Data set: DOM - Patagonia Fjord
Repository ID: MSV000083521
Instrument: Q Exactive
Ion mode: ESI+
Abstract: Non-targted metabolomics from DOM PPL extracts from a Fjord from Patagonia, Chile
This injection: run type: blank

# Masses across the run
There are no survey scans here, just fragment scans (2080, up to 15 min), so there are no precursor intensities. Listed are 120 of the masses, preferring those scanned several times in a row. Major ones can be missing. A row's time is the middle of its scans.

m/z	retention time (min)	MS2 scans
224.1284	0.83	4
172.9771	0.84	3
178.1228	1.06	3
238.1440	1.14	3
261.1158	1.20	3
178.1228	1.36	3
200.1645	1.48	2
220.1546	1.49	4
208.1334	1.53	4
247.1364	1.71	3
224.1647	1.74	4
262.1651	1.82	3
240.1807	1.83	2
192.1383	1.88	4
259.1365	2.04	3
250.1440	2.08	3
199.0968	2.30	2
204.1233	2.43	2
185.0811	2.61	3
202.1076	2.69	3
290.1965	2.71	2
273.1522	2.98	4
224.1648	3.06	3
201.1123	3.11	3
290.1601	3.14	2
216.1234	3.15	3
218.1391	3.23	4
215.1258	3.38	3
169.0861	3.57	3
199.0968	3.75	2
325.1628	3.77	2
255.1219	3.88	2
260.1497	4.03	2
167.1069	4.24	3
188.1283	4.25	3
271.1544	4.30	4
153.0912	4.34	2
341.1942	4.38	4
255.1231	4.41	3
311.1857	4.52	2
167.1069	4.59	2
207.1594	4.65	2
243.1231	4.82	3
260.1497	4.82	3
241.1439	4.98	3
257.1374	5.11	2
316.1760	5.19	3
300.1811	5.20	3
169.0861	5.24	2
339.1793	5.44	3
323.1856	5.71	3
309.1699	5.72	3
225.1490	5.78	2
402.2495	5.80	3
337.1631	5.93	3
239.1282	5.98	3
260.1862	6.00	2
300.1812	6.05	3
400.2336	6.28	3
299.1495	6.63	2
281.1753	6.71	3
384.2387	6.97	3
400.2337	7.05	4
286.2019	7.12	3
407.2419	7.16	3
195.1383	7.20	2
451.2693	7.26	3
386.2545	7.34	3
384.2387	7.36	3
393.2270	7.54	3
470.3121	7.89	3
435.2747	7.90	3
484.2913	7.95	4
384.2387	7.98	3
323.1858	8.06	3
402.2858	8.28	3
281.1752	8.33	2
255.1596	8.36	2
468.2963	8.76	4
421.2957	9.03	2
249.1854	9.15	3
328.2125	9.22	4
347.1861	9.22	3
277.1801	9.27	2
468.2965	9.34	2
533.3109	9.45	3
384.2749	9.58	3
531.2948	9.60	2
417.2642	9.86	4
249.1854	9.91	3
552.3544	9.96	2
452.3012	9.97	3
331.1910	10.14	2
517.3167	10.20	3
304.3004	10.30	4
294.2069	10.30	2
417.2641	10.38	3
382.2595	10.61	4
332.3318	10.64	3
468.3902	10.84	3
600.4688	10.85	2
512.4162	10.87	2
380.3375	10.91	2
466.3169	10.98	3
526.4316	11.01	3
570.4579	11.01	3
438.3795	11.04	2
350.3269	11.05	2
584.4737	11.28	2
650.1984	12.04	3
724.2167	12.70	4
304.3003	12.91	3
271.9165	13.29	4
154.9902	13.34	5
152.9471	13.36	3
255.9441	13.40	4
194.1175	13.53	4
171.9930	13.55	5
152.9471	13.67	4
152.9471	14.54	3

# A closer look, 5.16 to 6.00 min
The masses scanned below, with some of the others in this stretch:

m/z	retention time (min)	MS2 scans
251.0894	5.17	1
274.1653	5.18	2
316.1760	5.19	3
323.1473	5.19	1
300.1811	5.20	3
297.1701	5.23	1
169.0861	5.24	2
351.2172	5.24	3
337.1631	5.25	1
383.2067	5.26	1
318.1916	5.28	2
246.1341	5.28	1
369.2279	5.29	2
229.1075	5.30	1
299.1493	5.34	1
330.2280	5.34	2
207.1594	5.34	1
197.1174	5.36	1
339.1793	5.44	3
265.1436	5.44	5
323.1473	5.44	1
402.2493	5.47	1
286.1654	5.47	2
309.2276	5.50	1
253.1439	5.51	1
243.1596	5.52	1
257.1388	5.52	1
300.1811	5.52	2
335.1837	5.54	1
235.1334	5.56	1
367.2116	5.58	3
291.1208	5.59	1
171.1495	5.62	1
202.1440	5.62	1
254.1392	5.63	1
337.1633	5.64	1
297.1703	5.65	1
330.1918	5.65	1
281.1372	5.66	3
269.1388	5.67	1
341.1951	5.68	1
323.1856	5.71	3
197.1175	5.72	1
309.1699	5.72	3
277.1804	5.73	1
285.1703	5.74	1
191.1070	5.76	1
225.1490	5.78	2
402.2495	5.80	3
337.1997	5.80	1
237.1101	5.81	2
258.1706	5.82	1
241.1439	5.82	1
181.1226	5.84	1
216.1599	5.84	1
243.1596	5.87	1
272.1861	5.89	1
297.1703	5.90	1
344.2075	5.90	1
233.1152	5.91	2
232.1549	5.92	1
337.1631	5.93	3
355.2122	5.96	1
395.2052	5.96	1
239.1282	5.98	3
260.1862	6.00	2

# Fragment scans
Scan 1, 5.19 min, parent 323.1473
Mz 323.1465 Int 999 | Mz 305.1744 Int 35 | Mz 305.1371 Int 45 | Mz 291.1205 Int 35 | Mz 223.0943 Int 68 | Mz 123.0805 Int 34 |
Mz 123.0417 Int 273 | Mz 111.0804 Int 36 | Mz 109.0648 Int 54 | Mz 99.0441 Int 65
Likely formula C15H24O6 ([M+Na]+, ion C15H24NaO6+). Estimated probability 0.87.
Peak assignments: 323.1465 C15H24NaO6+ precursor; 305.1371 C15H22NaO5+ (loss of H2O); 291.1205 C14H20NaO5+ (loss of CH4O); 223.0943 C10H16NaO4+; 123.0417 C5H8NaO2+; 111.0804 C7H11O+; 109.0648 C7H9O+; 99.0441 C5H7O2+

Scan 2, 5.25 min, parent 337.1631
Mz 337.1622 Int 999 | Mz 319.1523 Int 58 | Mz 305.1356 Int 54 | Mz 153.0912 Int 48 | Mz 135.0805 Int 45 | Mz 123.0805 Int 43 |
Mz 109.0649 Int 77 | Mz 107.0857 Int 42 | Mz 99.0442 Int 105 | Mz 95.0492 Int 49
Best ion formula, uncertain: C16H26NaO6+. This spectrum alone may not be enough to confirm it. Estimated probability 0.69.
Peak assignments: 337.1622 C16H26NaO6+ precursor; 319.1523 C16H24NaO5+ (loss of H2O); 305.1356 C15H22NaO5+ (loss of CH4O); 153.0912 C9H13O2+; 109.0649 C7H9O+; 107.0857 C8H11+; 99.0442 C5H7O2+; 95.0492 C6H7O+

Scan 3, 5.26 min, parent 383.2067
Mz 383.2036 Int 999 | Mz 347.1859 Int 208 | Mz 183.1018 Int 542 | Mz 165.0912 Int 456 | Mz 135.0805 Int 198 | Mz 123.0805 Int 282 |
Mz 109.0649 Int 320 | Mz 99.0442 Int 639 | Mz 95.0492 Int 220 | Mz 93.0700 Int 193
Mass differences fit 2 H2O to 347.1859. Tentative formulas, best first: C20H31O7+ 0.89. Assuming C20H31O7+: fragments: 347.1859 C20H27O5+, 183.1018 C10H15O3+, 109.0649 C7H9O+, 99.0442 C5H7O2+, 95.0492 C6H7O+, 93.0700 C7H9+. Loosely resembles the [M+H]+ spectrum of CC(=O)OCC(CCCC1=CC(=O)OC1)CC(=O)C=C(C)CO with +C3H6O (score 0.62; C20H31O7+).

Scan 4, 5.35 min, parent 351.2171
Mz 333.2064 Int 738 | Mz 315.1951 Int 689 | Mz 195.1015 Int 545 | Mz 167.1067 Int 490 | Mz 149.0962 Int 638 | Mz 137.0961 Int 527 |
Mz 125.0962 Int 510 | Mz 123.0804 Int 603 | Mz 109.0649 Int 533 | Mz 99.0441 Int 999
The ion is C20H31O5+. Estimated probability 1.00.
Peak assignments: 333.2064 C20H29O4+ (loss of H2O); 315.1951 C20H27O3+ (loss of 2 H2O); 195.1015 C11H15O3+; 167.1067 C10H15O2+; 137.0961 C9H13O+; 109.0649 C7H9O+; 99.0441 C5H7O2+

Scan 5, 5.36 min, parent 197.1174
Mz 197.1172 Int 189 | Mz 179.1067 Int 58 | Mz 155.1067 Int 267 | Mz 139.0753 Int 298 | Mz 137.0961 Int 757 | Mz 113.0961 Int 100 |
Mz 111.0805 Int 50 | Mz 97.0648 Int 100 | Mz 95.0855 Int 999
The ion is C11H17O3+. Estimated probability 1.00.
Peak assignments: 197.1172 C11H17O3+ precursor; 179.1067 C11H15O2+ (loss of H2O); 155.1067 C9H15O2+ (loss of C2H2O); 139.0753 C8H11O2+ (loss of C3H6O); 137.0961 C9H13O+ (loss of C2H4O2); 113.0961 C7H13O+ (loss of C4H4O2); 111.0805 C7H11O+ (loss of C4H6O2); 97.0648 C6H9O+; 95.0855 C7H11+

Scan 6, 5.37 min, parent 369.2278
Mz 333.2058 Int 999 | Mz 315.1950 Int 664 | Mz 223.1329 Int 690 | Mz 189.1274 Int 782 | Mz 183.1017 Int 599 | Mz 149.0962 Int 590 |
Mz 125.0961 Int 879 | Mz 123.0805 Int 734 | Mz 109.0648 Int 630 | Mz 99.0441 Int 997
The ion is C20H33O6+. Estimated probability 0.97.
Peak assignments: 333.2058 C20H29O4+ (loss of 2 H2O); 315.1950 C20H27O3+ (loss of 3 H2O); 223.1329 C13H19O3+; 189.1274 C13H17O+; 183.1017 C10H15O3+; 109.0648 C7H9O+; 99.0441 C5H7O2+

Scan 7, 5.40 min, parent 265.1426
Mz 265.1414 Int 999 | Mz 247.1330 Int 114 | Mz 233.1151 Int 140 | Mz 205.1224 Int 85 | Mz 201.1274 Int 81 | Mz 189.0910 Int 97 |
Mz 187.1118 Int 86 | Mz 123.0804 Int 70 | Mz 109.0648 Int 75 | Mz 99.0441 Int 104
Mass differences fit H2O to 247.1330, CH4O to 233.1151, CH2O2 + H2O to 201.1274. Small ions: 109.0648 C7H9O+, 99.0441 C5H7O2+.

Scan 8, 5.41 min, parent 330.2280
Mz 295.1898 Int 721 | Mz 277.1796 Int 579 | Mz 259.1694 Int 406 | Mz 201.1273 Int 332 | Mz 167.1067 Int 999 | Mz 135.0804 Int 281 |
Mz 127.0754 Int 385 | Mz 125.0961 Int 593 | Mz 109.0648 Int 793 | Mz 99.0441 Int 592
The ion is C17H32NO5+. Estimated probability 1.00.
Peak assignments: 295.1898 C17H27O4+ (loss of H2O + NH3); 277.1796 C17H25O3+ (loss of 2 H2O + NH3); 259.1694 C17H23O2+; 201.1273 C14H17O+; 167.1067 C10H15O2+; 109.0648 C7H9O+; 99.0441 C5H7O2+

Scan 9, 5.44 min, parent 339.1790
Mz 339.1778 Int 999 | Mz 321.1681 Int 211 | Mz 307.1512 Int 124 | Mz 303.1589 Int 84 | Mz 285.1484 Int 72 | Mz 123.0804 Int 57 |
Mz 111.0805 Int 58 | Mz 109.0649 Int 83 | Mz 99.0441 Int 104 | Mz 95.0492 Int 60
Best ion formula, uncertain: C16H28NaO6+. Estimated probability 0.74.
Peak assignments: 339.1778 C16H28NaO6+ precursor; 321.1681 C16H26NaO5+ (loss of H2O); 307.1512 C15H24NaO5+ (loss of CH4O); 111.0805 C7H11O+; 109.0649 C7H9O+; 99.0441 C5H7O2+; 95.0492 C6H7O+

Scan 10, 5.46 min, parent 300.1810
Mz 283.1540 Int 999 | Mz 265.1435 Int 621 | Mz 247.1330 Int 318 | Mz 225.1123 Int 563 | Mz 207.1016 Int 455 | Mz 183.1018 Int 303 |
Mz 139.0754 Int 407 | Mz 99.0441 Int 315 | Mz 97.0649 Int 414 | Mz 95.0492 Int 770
Likely formula C15H22O5 ([M+NH4]+, ion C15H26NO5+). Estimated probability 0.99.
Peak assignments: 283.1540 C15H23O5+ (loss of NH3); 265.1435 C15H21O4+ (loss of H2O + NH3); 247.1330 C15H19O3+ (loss of 2 H2O + NH3); 225.1123 C12H17O4+ (loss of C3H9NO); 207.1016 C12H15O3+; 183.1018 C10H15O3+; 139.0754 C8H11O2+; 99.0441 C5H7O2+; 97.0649 C6H9O+; 95.0492 C6H7O+

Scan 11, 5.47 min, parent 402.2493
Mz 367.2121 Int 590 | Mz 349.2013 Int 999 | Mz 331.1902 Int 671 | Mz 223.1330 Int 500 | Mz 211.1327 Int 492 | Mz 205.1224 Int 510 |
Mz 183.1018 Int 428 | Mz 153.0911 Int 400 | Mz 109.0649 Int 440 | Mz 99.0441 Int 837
Likely formula C20H32O7 ([M+NH4]+, ion C20H36NO7+). Estimated probability 0.90.
Peak assignments: 367.2121 C20H31O6+ (loss of H2O + NH3); 349.2013 C20H29O5+ (loss of 2 H2O + NH3); 331.1902 C20H27O4+; 223.1330 C13H19O3+; 211.1327 C12H19O3+; 205.1224 C13H17O2+; 183.1018 C10H15O3+; 153.0911 C9H13O2+; 109.0649 C7H9O+; 99.0441 C5H7O2+

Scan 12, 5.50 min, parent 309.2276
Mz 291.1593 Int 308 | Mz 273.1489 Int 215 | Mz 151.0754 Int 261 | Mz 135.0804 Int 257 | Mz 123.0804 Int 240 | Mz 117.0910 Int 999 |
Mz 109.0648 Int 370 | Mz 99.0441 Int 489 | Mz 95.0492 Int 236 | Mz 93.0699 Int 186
Likely formula C15H32O6 ([M+H]+, ion C15H33O6+). Estimated probability 0.95.
Peak assignments: 151.0754 C9H11O2+; 117.0910 C6H13O2+; 109.0648 C7H9O+; 99.0441 C5H7O2+; 95.0492 C6H7O+; 93.0699 C7H9+

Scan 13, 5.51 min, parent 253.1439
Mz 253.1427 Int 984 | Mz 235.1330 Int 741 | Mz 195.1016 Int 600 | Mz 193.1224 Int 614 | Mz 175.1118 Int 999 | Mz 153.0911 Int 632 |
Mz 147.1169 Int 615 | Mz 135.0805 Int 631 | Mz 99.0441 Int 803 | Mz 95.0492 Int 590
Level 3: related to the [M+H-H2O]+ ion of artemisinin, CC1CCC2C(C)C(=O)OC3OC4(C)CCC1C32OO4, with -C (-12.0000 Da). That gives C14H21O4+. The scaffold is a hypothesis.
Peak assignments: 253.1427 C14H21O4+ precursor; 235.1330 C14H19O3+ (loss of H2O); 195.1016 C11H15O3+ (loss of C3H6O); 193.1224 C12H17O2+ (loss of C2H4O2); 175.1118 C12H15O+ (loss of C2H6O3); 153.0911 C9H13O2+; 147.1169 C11H15+; 99.0441 C5H7O2+; 95.0492 C6H7O+

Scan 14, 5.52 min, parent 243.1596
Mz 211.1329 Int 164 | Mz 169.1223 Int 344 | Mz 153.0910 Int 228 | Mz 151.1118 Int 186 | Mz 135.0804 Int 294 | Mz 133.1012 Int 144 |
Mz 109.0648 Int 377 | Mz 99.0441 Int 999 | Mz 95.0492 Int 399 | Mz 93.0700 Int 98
Likely formula C13H22O4 ([M+H]+, ion C13H23O4+). Estimated probability 0.77.
Possible structures for C13H22O4 [M+H]+ (probability): 15% methyl 8,11-dioxododecanoate, COC(=O)CCCCCCC(=O)CCC(C)=O; 85% none of these
Peak assignments: 211.1329 C12H19O3+ (loss of CH4O); 169.1223 C10H17O2+ (loss of C3H6O2); 153.0910 C9H13O2+ (loss of C4H10O2); 151.1118 C10H15O+ (loss of C3H8O3); 109.0648 C7H9O+; 99.0441 C5H7O2+; 95.0492 C6H7O+; 93.0700 C7H9+

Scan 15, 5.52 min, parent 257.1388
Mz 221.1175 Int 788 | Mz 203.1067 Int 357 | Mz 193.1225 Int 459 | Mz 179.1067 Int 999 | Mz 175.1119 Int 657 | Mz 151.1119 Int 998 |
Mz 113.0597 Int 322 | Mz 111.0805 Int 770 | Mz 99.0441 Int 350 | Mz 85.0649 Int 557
Likely formula C13H20O5 ([M+H]+, ion C13H21O5+). Estimated probability 0.80.
Peak assignments: 221.1175 C13H17O3+ (loss of 2 H2O); 203.1067 C13H15O2+ (loss of 3 H2O); 193.1225 C12H17O2+ (loss of CH2O2 + H2O); 179.1067 C11H15O2+ (loss of C2H6O3); 175.1119 C12H15O+; 151.1119 C10H15O+; 113.0597 C6H9O2+; 111.0805 C7H11O+; 99.0441 C5H7O2+; 85.0649 C5H9O+

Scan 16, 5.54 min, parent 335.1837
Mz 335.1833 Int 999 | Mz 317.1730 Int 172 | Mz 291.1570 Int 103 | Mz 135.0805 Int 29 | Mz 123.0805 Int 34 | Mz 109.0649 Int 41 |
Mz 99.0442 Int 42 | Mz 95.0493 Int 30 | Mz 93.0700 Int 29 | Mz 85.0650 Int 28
Likely formula C17H28O5 ([M+Na]+, ion C17H28NaO5+). This ion alone may not settle the call. Estimated probability 0.83.
Peak assignments: 335.1833 C17H28NaO5+ precursor; 317.1730 C17H26NaO4+ (loss of H2O); 291.1570 C15H24NaO4+ (loss of C2H4O); 109.0649 C7H9O+; 99.0442 C5H7O2+; 95.0493 C6H7O+; 93.0700 C7H9+; 85.0650 C5H9O+

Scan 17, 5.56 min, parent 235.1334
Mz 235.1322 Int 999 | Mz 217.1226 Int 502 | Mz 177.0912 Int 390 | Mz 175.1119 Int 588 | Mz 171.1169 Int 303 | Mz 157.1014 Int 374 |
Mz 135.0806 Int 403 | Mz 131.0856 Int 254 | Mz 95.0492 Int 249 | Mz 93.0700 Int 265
The ion is C14H19O3+. Estimated probability 1.00.
Peak assignments: 235.1322 C14H19O3+ precursor; 217.1226 C14H17O2+ (loss of H2O); 177.0912 C11H13O2+ (loss of C3H6O); 175.1119 C12H15O+ (loss of C2H4O2); 171.1169 C13H15+ (loss of CH2O2 + H2O); 157.1014 C12H13+ (loss of C2H6O3); 131.0856 C10H11+; 95.0492 C6H7O+; 93.0700 C7H9+

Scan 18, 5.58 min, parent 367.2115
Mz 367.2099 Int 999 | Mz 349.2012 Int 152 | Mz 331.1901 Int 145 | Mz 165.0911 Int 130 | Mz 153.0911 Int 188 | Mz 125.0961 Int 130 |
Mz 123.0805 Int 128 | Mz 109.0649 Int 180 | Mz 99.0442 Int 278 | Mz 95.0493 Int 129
Best ion formula, uncertain: C18H32NaO6+. Estimated probability 0.77.
Peak assignments: 367.2099 C18H32NaO6+ precursor; 153.0911 C9H13O2+; 109.0649 C7H9O+; 99.0442 C5H7O2+; 95.0493 C6H7O+

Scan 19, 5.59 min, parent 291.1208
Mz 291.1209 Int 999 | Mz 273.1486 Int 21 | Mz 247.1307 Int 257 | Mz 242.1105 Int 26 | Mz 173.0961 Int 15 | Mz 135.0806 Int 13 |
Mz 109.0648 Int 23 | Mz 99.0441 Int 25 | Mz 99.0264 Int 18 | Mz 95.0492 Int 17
Likely formula C14H20O5 ([M+Na]+, ion C14H20NaO5+). Estimated probability 0.96.
Peak assignments: 291.1209 C14H20NaO5+ precursor; 247.1307 C13H20NaO3+ (loss of CO2); 173.0961 C12H13O+; 109.0648 C7H9O+; 99.0441 C5H7O2+; 95.0492 C6H7O+

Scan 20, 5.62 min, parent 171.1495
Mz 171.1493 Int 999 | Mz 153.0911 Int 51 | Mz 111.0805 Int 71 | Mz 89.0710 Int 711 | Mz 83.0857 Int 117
Likely formula C9H18N2O ([M+H]+, ion C9H19N2O+). Estimated probability 0.95.
Possible structures for C9H18N2O [M+H]+ (probability): 10% 3-Cyclohexyl-1,1-dimethylurea, CN(C)C(=O)NC1CCCCC1; 90% none of these
Peak assignments: 171.1493 C9H19N2O+ precursor; 111.0805 C7H11O+ (loss of C2H8N2); 89.0710 C3H9N2O+ (loss of C6H10); 83.0857 C6H11+ (loss of C3H8N2O)

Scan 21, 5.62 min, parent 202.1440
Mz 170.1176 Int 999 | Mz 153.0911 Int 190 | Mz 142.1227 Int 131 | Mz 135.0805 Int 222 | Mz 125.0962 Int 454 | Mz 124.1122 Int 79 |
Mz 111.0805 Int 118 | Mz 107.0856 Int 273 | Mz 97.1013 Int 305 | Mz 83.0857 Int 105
The ion is C10H20NO3+. Estimated probability 1.00. Class: Fatty Acyls.
Peak assignments: 170.1176 C9H16NO2+ (loss of CH4O); 153.0911 C9H13O2+; 142.1227 C8H16NO+ (loss of C2H4O2); 124.1122 C8H14N+ (loss of C2H6O3); 111.0805 C7H11O+ (loss of C3H9NO2); 107.0856 C8H11+; 97.1013 C7H13+; 83.0857 C6H11+

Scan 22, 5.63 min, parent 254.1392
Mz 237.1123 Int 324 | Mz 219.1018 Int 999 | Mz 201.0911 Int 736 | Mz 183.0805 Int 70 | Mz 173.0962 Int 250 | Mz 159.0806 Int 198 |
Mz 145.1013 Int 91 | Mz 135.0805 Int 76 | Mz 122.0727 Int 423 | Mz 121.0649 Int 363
Best ion formula, uncertain: C13H20NO4+. Estimated probability 0.53.
Peak assignments: 237.1123 C13H17O4+ (loss of NH3); 219.1018 C13H15O3+ (loss of H2O + NH3); 201.0911 C13H13O2+ (loss of 2 H2O + NH3); 183.0805 C13H11O+; 173.0962 C12H13O+; 159.0806 C11H11O+; 122.0727 C8H10O+•; 121.0649 C8H9O+

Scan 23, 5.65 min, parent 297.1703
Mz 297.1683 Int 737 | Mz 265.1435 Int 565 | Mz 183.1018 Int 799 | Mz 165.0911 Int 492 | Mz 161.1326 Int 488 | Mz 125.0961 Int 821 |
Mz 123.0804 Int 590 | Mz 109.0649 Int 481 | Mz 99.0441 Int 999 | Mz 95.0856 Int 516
The ion is C16H25O5+. Estimated probability 1.00.
Peak assignments: 297.1683 C16H25O5+ precursor; 265.1435 C15H21O4+ (loss of CH4O); 183.1018 C10H15O3+; 161.1326 C12H17+; 109.0649 C7H9O+; 99.0441 C5H7O2+; 95.0856 C7H11+

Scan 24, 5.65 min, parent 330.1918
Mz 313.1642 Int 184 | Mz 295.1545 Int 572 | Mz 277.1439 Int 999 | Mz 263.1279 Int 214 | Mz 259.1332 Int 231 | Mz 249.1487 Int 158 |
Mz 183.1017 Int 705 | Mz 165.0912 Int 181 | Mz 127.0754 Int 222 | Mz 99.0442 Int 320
Likely formula C16H24O6 ([M+NH4]+, ion C16H28NO6+). Estimated probability 0.99.
Peak assignments: 313.1642 C16H25O6+ (loss of NH3); 295.1545 C16H23O5+ (loss of H2O + NH3); 277.1439 C16H21O4+ (loss of 2 H2O + NH3); 263.1279 C15H19O4+; 259.1332 C16H19O3+; 249.1487 C15H21O3+; 183.1017 C10H15O3+; 99.0442 C5H7O2+

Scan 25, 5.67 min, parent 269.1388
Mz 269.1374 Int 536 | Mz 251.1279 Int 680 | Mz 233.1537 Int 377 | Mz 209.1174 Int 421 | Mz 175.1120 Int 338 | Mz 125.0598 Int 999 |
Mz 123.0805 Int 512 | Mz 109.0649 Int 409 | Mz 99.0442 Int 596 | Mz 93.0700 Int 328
The ion is C14H21O5+. Estimated probability 1.00.
Peak assignments: 269.1374 C14H21O5+ precursor; 251.1279 C14H19O4+ (loss of H2O); 209.1174 C12H17O3+ (loss of C2H4O2); 175.1120 C12H15O+ (loss of C2H6O4); 125.0598 C7H9O2+; 109.0649 C7H9O+; 99.0442 C5H7O2+; 93.0700 C7H9+

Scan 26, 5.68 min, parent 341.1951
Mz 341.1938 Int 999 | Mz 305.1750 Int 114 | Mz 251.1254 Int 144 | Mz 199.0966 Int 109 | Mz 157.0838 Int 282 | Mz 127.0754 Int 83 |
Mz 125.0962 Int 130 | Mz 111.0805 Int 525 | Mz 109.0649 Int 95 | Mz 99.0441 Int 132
Small ions: 111.0805 C7H11O+, 109.0649 C7H9O+, 99.0441 C5H7O2+.

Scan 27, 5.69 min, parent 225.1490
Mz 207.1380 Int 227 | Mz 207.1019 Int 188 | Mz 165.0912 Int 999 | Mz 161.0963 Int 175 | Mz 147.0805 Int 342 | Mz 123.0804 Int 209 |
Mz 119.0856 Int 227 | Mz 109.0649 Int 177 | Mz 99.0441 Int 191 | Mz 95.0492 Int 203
Likely formula C13H20O3 ([M+H]+, ion C13H21O3+). Estimated probability 0.75.
Peak assignments: 207.1380 C13H19O2+ (loss of H2O); 161.0963 C11H13O+; 147.0805 C10H11O+; 119.0856 C9H11+; 109.0649 C7H9O+; 99.0441 C5H7O2+; 95.0492 C6H7O+

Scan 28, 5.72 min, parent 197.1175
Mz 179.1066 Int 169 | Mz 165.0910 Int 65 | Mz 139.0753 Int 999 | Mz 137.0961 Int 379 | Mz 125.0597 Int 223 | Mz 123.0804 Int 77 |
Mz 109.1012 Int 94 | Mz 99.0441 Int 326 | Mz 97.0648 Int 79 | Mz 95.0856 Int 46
The ion is C11H17O3+. Estimated probability 1.00.
Peak assignments: 179.1066 C11H15O2+ (loss of H2O); 139.0753 C8H11O2+ (loss of C3H6O); 137.0961 C9H13O+ (loss of C2H4O2); 125.0597 C7H9O2+ (loss of C4H8O); 109.1012 C8H13+ (loss of C3H4O3); 99.0441 C5H7O2+ (loss of C6H10O); 97.0648 C6H9O+; 95.0856 C7H11+

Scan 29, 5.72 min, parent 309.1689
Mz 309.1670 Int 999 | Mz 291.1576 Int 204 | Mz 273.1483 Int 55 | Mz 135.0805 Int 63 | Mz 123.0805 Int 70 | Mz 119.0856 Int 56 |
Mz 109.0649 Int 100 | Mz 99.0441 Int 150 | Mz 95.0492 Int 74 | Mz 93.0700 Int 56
Mass differences fit H2O to 291.1576, 2 H2O to 273.1483. Small ions: 119.0856 C9H11+, 109.0649 C7H9O+, 99.0441 C5H7O2+, 95.0492 C6H7O+, 93.0700 C7H9+.

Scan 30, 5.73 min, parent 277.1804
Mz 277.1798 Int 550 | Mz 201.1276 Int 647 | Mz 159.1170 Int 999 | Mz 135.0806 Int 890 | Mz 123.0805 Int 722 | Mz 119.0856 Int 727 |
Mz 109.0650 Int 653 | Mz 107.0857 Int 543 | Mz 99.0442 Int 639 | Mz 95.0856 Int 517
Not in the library, but it fragments like 7alpha-Hydroxydehydrocostus lactone (C=C1CCC2(O)C(=C)C(=O)OC2C2C(=C)CCC12) offset by +30.0470 = +C2H6. So [M+H]+ of C17H24O3. The scaffold is a hypothesis.
Peak assignments: 277.1798 C17H25O3+ precursor; 201.1276 C14H17O+ (loss of C3H8O2); 159.1170 C12H15+; 119.0856 C9H11+; 109.0650 C7H9O+; 107.0857 C8H11+; 99.0442 C5H7O2+; 95.0856 C7H11+

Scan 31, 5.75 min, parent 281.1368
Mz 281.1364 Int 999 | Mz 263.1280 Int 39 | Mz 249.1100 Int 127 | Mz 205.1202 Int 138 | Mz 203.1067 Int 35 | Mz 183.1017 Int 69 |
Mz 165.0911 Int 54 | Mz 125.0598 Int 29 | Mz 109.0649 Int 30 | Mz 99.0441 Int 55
Likely formula C13H22O5 ([M+Na]+, ion C13H22NaO5+). Estimated probability 0.77.
Peak assignments: 281.1364 C13H22NaO5+ precursor; 249.1100 C12H18NaO4+ (loss of CH4O); 205.1202 C11H18NaO2+ (loss of C2H4O3); 203.1067 C13H15O2+; 183.1017 C10H15O3+ (loss of C3H7NaO2); 125.0598 C7H9O2+; 109.0649 C7H9O+; 99.0441 C5H7O2+

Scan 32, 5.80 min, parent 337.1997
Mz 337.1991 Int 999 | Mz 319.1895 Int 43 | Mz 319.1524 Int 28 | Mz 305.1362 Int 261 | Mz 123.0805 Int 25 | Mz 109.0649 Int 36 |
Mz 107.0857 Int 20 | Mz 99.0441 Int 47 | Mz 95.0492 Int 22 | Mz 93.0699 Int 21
Mass differences fit H2O to 319.1895. Small ions: 109.0649 C7H9O+, 107.0857 C8H11+, 99.0441 C5H7O2+, 95.0492 C6H7O+, 93.0699 C7H9+.

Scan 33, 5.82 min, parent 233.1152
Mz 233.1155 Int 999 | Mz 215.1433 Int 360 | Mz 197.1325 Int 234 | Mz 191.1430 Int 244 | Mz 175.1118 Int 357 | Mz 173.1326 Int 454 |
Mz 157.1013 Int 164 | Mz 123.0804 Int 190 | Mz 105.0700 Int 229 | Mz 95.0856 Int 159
Likely formula C12H18O3 ([M+Na]+, ion C12H18NaO3+). Estimated probability 0.80.
Peak assignments: 233.1155 C12H18NaO3+ precursor; 175.1118 C12H15O+; 157.1013 C12H13+; 105.0700 C8H9+; 95.0856 C7H11+

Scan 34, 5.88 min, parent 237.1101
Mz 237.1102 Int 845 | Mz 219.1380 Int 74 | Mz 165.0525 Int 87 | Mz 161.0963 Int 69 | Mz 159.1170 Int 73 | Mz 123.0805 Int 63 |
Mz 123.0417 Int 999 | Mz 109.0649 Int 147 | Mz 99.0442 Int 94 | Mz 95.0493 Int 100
Best ion formula, uncertain: C11H18NaO4+. Estimated probability 0.59.
Possible structures for C11H18O4 [M+Na]+ (probability): 15% diethyl 3-butenylmalonate, C=CCCC(C(=O)OCC)C(=O)OCC; 10% COC(=O)CC1CCC2(CCC(C)O2)O1; 75% none of these
Peak assignments: 237.1102 C11H18NaO4+ precursor; 165.0525 C7H10NaO3+ (loss of C4H8O); 161.0963 C11H13O+; 123.0417 C5H8NaO2+; 109.0649 C7H9O+; 99.0442 C5H7O2+; 95.0493 C6H7O+

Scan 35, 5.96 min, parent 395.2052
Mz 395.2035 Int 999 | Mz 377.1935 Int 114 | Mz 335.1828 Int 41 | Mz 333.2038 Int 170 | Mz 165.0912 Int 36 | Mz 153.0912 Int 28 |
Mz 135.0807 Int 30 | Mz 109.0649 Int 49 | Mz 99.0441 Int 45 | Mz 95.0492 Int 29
Mass differences fit H2O to 377.1935, C2H4O2 to 335.1828. Small ions: 153.0912 C9H13O2+, 109.0649 C7H9O+, 99.0441 C5H7O2+, 95.0492 C6H7O+. Tentative formulas, best first: C19H32NaO7+ 0.45.

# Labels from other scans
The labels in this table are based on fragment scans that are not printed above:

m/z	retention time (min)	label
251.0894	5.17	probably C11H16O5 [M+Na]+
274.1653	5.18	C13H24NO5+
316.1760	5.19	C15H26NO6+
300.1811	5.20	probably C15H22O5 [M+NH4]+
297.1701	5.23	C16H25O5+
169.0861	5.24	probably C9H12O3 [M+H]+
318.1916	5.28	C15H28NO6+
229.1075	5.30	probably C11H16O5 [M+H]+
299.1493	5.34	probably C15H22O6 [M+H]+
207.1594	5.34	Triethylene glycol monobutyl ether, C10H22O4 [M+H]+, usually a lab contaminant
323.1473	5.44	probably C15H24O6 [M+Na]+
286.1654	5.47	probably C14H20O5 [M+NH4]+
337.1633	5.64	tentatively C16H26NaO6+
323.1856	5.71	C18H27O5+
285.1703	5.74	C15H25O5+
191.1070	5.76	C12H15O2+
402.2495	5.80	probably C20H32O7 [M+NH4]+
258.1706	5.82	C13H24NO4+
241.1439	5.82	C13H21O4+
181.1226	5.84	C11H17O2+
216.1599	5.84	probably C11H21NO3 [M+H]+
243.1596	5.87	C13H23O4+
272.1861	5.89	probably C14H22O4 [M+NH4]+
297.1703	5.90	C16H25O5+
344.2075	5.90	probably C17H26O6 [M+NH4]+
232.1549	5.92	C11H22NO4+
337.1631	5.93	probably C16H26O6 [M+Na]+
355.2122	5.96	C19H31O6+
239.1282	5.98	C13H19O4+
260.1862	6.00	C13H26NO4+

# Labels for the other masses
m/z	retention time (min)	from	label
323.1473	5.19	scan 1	probably C15H24O6 [M+Na]+
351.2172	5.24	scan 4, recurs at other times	C20H31O5+ (perhaps background, or a peak's tail)
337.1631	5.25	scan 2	tentatively C16H26NaO6+
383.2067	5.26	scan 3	no label
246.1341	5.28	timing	probably [M+NH4]+ of the molecule that gives 229.1075 (C11H16O5)
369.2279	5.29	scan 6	C20H33O6+
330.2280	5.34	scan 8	C17H32NO5+
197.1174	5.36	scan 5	C11H17O3+
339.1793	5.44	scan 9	tentatively C16H28NaO6+
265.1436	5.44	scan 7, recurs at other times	no label (perhaps background, or a peak's tail)
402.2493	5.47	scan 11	probably C20H32O7 [M+NH4]+
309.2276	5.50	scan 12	probably C15H32O6 [M+H]+
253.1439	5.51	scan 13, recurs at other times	C14H21O4+ (perhaps background, or a peak's tail)
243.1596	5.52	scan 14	probably C13H22O4 [M+H]+
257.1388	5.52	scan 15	probably C13H20O5 [M+H]+
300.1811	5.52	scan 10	probably C15H22O5 [M+NH4]+
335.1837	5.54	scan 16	probably C17H28O5 [M+Na]+
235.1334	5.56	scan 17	C14H19O3+
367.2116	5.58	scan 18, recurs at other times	tentatively C18H32NaO6+ (perhaps background, or a peak's tail)
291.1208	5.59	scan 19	probably C14H20O5 [M+Na]+
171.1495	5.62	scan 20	probably C9H18N2O [M+H]+
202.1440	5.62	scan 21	C10H20NO3+
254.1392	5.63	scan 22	tentatively C13H20NO4+
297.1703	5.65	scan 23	C16H25O5+
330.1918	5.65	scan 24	probably C16H24O6 [M+NH4]+
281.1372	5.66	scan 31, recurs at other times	probably C13H22O5 [M+Na]+ (perhaps background, or a peak's tail)
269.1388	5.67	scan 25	C14H21O5+
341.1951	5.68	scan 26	no label
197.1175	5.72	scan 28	C11H17O3+
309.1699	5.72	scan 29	no label
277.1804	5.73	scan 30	probably C17H24O3 [M+H]+
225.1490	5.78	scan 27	probably C13H20O3 [M+H]+
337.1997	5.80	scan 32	no label
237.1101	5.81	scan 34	tentatively C11H18NaO4+
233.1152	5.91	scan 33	probably C12H18O3 [M+Na]+
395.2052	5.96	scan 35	no label

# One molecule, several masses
- At 5.30 min, 2 masses probably come from one molecule, C11H16O5: 229.1075 [M+H]+ and 246.1341 [M+NH4]+.